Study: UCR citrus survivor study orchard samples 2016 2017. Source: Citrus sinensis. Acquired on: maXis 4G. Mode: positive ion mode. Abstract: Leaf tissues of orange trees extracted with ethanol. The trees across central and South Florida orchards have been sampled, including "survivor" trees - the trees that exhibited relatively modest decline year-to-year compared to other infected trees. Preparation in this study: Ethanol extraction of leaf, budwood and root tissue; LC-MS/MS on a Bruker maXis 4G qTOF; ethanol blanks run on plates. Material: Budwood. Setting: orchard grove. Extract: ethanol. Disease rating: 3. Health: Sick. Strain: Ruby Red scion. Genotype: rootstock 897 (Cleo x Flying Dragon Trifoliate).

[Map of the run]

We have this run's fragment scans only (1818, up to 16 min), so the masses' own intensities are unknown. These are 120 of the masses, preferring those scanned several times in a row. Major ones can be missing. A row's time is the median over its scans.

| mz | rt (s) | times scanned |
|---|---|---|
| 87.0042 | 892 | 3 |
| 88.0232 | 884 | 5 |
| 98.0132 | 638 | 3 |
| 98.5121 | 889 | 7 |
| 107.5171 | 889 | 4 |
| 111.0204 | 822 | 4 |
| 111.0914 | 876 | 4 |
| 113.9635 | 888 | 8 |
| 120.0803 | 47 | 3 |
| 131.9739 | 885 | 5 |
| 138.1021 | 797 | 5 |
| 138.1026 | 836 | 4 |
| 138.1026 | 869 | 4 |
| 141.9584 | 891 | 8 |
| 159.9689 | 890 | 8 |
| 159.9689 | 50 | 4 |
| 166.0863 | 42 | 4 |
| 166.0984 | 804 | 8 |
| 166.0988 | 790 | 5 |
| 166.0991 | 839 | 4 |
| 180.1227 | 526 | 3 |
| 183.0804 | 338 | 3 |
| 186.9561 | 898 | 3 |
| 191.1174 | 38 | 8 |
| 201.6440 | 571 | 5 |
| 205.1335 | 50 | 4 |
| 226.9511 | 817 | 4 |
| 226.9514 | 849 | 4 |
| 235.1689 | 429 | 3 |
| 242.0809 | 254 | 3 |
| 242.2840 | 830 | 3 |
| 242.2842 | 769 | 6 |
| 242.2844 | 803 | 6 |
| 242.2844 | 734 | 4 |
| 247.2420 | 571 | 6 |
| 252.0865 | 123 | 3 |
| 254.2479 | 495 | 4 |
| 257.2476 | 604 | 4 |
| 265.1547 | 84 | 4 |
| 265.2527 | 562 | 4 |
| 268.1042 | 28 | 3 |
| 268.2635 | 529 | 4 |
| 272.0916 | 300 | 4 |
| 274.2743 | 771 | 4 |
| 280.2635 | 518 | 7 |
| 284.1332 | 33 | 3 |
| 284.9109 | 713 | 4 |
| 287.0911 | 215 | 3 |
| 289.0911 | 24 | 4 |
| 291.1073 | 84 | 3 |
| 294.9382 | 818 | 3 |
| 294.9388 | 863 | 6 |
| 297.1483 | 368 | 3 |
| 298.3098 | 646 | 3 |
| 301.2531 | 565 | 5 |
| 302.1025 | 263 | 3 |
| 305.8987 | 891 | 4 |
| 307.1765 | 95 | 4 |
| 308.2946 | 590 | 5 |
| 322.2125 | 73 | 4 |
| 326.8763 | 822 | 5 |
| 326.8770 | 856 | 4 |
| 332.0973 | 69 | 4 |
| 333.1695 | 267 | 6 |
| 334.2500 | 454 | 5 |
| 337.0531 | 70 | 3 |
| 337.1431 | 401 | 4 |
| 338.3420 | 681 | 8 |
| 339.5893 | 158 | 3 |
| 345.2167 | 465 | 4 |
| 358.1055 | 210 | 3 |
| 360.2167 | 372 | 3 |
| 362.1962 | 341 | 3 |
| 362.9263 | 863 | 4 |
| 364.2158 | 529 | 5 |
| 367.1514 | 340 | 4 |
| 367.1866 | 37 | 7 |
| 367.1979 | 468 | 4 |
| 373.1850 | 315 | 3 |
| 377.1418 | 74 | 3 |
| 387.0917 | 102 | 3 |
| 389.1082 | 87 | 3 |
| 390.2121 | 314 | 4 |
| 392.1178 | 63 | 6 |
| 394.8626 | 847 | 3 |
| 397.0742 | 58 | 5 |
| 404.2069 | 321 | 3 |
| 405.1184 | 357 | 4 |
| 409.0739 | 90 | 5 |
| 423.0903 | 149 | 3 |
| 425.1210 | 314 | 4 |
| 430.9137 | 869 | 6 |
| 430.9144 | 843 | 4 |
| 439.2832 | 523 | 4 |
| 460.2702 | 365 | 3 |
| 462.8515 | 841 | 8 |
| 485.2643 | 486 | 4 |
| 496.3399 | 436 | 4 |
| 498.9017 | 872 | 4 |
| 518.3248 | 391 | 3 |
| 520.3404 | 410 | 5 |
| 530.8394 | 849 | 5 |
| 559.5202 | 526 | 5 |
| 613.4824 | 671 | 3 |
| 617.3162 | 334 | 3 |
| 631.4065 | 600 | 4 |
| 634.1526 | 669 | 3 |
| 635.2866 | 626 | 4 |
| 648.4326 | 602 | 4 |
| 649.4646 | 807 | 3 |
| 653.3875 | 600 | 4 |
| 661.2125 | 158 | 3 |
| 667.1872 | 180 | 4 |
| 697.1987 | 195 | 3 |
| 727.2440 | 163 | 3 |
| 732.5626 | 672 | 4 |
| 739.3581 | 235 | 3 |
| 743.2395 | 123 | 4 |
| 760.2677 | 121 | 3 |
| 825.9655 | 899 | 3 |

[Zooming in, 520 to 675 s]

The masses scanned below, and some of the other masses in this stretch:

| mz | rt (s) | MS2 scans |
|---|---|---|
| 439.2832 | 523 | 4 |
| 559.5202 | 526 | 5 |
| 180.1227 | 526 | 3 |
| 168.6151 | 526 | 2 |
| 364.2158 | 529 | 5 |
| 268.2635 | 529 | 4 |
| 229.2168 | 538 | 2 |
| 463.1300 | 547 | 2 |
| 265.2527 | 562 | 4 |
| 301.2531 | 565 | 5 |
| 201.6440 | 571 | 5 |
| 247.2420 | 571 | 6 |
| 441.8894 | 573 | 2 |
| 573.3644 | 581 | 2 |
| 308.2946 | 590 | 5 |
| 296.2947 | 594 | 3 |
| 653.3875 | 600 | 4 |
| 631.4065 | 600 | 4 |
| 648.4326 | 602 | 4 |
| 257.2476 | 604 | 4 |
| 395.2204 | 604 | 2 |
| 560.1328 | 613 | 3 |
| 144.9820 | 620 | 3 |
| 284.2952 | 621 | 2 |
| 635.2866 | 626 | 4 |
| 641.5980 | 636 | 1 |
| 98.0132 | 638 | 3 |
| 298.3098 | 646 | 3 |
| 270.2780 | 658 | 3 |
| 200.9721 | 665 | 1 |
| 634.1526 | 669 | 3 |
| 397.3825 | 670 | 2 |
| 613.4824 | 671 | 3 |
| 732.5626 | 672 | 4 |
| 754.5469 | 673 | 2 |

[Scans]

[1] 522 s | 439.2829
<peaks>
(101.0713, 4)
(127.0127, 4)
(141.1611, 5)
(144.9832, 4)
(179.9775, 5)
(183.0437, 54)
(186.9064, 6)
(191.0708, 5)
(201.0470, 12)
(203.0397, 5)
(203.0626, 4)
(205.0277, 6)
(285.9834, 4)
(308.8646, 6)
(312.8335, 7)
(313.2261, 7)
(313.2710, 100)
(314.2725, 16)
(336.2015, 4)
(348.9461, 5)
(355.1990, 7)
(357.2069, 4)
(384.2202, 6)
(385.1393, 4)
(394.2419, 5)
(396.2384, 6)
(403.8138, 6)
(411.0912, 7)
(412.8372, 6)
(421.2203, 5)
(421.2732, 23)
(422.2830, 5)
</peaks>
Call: Ion formula probably C21H44O7P+. A better scan would help confirm this.

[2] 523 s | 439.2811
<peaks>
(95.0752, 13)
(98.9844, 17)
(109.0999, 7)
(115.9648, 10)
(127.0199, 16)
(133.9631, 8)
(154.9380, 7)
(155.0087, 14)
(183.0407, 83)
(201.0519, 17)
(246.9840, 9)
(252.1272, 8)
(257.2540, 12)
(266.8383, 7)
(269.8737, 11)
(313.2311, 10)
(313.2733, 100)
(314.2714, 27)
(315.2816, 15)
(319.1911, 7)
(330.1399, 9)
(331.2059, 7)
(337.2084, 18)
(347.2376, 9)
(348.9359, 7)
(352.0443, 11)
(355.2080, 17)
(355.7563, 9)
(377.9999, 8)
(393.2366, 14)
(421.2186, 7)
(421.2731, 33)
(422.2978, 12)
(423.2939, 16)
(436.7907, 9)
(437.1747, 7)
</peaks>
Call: Likely formula C21H43O7P ([M+H]+, ion C21H44O7P+). A better scan would help confirm this.
Structure candidates for C21H43O7P [M+H]+, most likely first: CCCCCCCCCCCCCCCC(=O)OCC(O)COP(=O)(O)OCC (0.31); CCCCCCCCCCCCCCCC(=O)OCC(O)COP(=O)(OC)OC (0.06); something else (0.63)
Peaks: 98.9844: H4O4P+; 115.9648: C3HO3P+•; 183.0407: C5H12O5P+; 201.0519: C5H14O6P+; 313.2733: C19H37O3+

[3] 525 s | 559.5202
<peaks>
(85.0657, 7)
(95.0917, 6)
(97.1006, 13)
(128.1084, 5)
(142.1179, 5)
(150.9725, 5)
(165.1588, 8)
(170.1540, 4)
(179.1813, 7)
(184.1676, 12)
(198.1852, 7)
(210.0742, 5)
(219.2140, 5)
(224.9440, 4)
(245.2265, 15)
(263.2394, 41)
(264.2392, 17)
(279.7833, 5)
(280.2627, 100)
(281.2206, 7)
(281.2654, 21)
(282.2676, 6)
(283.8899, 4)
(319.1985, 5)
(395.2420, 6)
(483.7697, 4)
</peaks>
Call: Probably FA 18:2 amide, C18H33NO, as [2M+H]+. This ion alone may not settle the call.
Peaks: 85.0657: C5H9O+; 97.1006: C7H13+; 170.1540: C10H20NO+; 198.1852: C12H24NO+; 245.2265: C18H29+; 280.2627: C18H34NO+

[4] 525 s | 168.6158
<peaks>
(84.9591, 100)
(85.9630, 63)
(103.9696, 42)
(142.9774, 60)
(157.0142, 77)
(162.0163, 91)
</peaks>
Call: Reads as inorganic or metal-containing ion.

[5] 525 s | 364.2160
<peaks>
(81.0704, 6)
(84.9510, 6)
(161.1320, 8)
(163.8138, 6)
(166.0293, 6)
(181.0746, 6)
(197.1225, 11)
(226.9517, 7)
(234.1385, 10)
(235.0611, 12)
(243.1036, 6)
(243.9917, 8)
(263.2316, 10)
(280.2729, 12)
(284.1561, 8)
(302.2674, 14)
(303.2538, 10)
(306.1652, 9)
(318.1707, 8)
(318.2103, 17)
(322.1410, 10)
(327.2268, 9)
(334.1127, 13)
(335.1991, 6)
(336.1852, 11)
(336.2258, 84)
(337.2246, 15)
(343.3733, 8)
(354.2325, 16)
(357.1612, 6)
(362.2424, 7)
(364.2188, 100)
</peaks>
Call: Precursor loses C2H4 to 336.1852, CH2O2 to 318.2103. Small ions: 161.1320 C12H17+, 81.0704 C6H9+. No formula scored well. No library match.

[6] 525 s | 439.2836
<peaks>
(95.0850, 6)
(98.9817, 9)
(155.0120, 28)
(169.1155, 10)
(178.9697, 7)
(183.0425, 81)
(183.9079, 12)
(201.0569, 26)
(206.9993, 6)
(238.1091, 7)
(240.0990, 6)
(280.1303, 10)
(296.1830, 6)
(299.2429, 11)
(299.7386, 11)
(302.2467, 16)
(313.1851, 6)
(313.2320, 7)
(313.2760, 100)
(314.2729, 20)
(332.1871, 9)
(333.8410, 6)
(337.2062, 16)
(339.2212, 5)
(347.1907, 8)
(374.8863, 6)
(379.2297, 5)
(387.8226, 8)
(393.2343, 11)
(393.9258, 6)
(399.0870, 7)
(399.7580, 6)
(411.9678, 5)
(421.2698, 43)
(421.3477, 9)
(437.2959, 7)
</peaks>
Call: Ion formula probably C21H44O7P+. A better scan would help confirm this.

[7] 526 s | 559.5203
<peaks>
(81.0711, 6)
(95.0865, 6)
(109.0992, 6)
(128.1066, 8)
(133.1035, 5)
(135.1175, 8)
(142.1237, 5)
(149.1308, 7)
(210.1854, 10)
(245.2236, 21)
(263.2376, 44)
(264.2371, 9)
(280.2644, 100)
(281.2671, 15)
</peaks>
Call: Composition C36H67N2O2+; not identified further. This ion alone may not settle the call.

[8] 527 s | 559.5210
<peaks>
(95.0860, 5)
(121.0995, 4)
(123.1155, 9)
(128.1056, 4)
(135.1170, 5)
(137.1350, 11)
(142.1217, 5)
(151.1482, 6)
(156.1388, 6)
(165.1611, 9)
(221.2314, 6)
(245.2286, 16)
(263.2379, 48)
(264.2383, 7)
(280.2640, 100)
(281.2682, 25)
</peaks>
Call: Ion formula probably C36H67N2O2+. This ion alone may not settle the call.

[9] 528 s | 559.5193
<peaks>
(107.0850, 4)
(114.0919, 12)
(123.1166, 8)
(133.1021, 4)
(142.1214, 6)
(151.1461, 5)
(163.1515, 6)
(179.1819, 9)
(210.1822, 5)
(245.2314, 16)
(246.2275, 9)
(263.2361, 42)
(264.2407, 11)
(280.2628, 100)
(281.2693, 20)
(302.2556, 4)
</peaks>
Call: Probably FA 18:2 amide, C18H33NO, as [2M+H]+. This ion alone may not settle the call.
Peaks: 107.0850: C8H11+; 114.0919: C6H12NO+; 123.1166: C9H15+; 263.2361: C18H31O+; 280.2628: C18H34NO+

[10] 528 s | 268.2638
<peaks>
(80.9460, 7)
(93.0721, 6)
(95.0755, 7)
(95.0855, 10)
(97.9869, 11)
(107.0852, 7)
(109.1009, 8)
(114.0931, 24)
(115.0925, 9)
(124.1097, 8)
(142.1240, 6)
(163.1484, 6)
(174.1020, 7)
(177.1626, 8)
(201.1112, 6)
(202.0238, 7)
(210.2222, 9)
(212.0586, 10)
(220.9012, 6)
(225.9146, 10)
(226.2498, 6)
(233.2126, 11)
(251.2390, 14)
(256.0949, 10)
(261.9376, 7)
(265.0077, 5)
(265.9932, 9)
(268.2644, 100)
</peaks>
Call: Ion formula probably C17H34NO+. A better scan would help confirm this.

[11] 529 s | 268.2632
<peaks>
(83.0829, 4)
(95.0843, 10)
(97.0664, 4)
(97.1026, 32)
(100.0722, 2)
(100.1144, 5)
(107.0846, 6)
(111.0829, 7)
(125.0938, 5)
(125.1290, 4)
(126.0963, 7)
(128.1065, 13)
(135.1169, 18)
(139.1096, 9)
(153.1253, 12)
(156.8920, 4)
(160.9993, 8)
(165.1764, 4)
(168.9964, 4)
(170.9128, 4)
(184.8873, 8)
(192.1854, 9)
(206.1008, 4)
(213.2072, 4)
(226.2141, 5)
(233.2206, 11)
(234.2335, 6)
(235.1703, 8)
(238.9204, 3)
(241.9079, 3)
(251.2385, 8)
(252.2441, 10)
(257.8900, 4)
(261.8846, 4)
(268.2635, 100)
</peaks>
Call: Ion formula probably C17H34NO+.

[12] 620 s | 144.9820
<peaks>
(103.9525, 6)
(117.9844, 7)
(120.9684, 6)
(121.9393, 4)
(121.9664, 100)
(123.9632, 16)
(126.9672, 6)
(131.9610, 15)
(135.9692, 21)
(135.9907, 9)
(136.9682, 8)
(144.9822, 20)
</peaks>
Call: Reads as inorganic or metal-containing ion.

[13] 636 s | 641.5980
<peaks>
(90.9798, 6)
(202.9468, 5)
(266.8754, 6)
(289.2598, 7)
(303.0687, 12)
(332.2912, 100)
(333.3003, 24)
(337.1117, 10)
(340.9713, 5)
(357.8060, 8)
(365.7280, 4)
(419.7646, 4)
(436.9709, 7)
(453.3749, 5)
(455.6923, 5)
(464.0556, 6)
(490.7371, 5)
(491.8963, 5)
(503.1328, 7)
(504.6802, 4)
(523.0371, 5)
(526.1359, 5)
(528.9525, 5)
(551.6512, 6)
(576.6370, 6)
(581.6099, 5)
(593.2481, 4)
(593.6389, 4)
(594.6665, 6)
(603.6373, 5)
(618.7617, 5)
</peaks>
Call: Ion formula probably C40H78N2NaO2+. This ion alone may not settle the call.
Peaks: 90.9798: C3NaO2+; 332.2912: C20H39NNaO+

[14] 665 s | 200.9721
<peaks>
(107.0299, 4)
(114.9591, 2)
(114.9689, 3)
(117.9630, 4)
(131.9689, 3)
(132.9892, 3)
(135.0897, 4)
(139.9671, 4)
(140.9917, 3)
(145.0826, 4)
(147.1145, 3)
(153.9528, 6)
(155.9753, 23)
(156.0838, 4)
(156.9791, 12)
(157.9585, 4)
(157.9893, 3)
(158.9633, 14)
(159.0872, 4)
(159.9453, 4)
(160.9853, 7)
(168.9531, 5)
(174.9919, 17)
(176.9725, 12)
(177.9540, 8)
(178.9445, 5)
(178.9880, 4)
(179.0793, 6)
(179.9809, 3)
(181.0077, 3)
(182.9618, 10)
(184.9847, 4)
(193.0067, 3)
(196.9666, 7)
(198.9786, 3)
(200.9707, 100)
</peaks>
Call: Reads as inorganic or metal-containing ion.

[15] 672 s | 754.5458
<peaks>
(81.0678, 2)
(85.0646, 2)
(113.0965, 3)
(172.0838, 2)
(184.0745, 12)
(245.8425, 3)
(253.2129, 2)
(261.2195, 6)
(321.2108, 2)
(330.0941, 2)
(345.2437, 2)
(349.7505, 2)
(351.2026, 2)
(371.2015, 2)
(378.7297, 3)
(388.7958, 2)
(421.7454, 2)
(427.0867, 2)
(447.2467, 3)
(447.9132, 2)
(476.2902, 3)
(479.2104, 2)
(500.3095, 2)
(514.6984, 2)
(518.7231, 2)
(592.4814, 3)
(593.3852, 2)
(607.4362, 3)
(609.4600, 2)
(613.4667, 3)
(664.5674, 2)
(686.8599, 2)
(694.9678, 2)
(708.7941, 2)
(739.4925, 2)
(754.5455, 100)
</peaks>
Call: Small ions: 113.0965 C7H13O+, 85.0646 C5H9O+. No formula scored well. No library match.

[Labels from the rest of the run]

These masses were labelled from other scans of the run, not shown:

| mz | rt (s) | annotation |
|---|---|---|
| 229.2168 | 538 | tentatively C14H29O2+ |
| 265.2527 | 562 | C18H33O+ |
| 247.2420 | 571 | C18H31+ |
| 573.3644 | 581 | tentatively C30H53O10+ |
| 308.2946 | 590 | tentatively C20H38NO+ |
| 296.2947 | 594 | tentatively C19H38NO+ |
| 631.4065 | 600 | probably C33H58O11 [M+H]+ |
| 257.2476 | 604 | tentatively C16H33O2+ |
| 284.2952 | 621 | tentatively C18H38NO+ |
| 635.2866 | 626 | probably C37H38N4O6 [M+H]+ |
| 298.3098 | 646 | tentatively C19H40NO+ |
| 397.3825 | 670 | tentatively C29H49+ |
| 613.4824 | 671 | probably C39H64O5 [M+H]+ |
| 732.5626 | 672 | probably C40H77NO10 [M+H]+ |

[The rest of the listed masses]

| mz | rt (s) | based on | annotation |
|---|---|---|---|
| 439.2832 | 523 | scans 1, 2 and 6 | probably C21H43O7P [M+H]+ |
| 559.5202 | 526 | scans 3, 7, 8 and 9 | likely FA 18:2 amide, C18H33NO [2M+H]+ |
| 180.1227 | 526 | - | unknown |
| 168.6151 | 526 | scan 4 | probably an inorganic or metal-containing ion |
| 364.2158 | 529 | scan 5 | unknown |
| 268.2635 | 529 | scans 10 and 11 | tentatively C17H34NO+ |
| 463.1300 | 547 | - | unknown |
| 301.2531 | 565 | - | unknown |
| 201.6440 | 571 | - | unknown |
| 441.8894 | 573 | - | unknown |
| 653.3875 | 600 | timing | probably [M+Na]+ of the molecule that gives 631.4065 (C33H58O11) |
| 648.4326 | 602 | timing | probably [M+NH4]+ of the molecule that gives 631.4065 (C33H58O11) |
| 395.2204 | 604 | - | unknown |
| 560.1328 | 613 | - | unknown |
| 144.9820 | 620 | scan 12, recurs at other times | probably an inorganic or metal-containing ion (perhaps background, or a peak's tail) |
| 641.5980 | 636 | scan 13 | tentatively C40H78N2NaO2+ |
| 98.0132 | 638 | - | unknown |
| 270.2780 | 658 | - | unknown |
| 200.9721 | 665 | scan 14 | probably an inorganic or metal-containing ion |
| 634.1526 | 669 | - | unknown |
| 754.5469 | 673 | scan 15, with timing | probably [M+Na]+ of the molecule that gives 732.5626 (C40H77NO10) |

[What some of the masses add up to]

- At 600 s, 3 masses probably come from one molecule, C33H58O11: 631.4065 [M+H]+, 653.3875 [M+Na]+ and 648.4326 [M+NH4]+.
- At 672 s, 2 masses probably come from one molecule, C40H77NO10: 732.5626 [M+H]+ and 754.5469 [M+Na]+.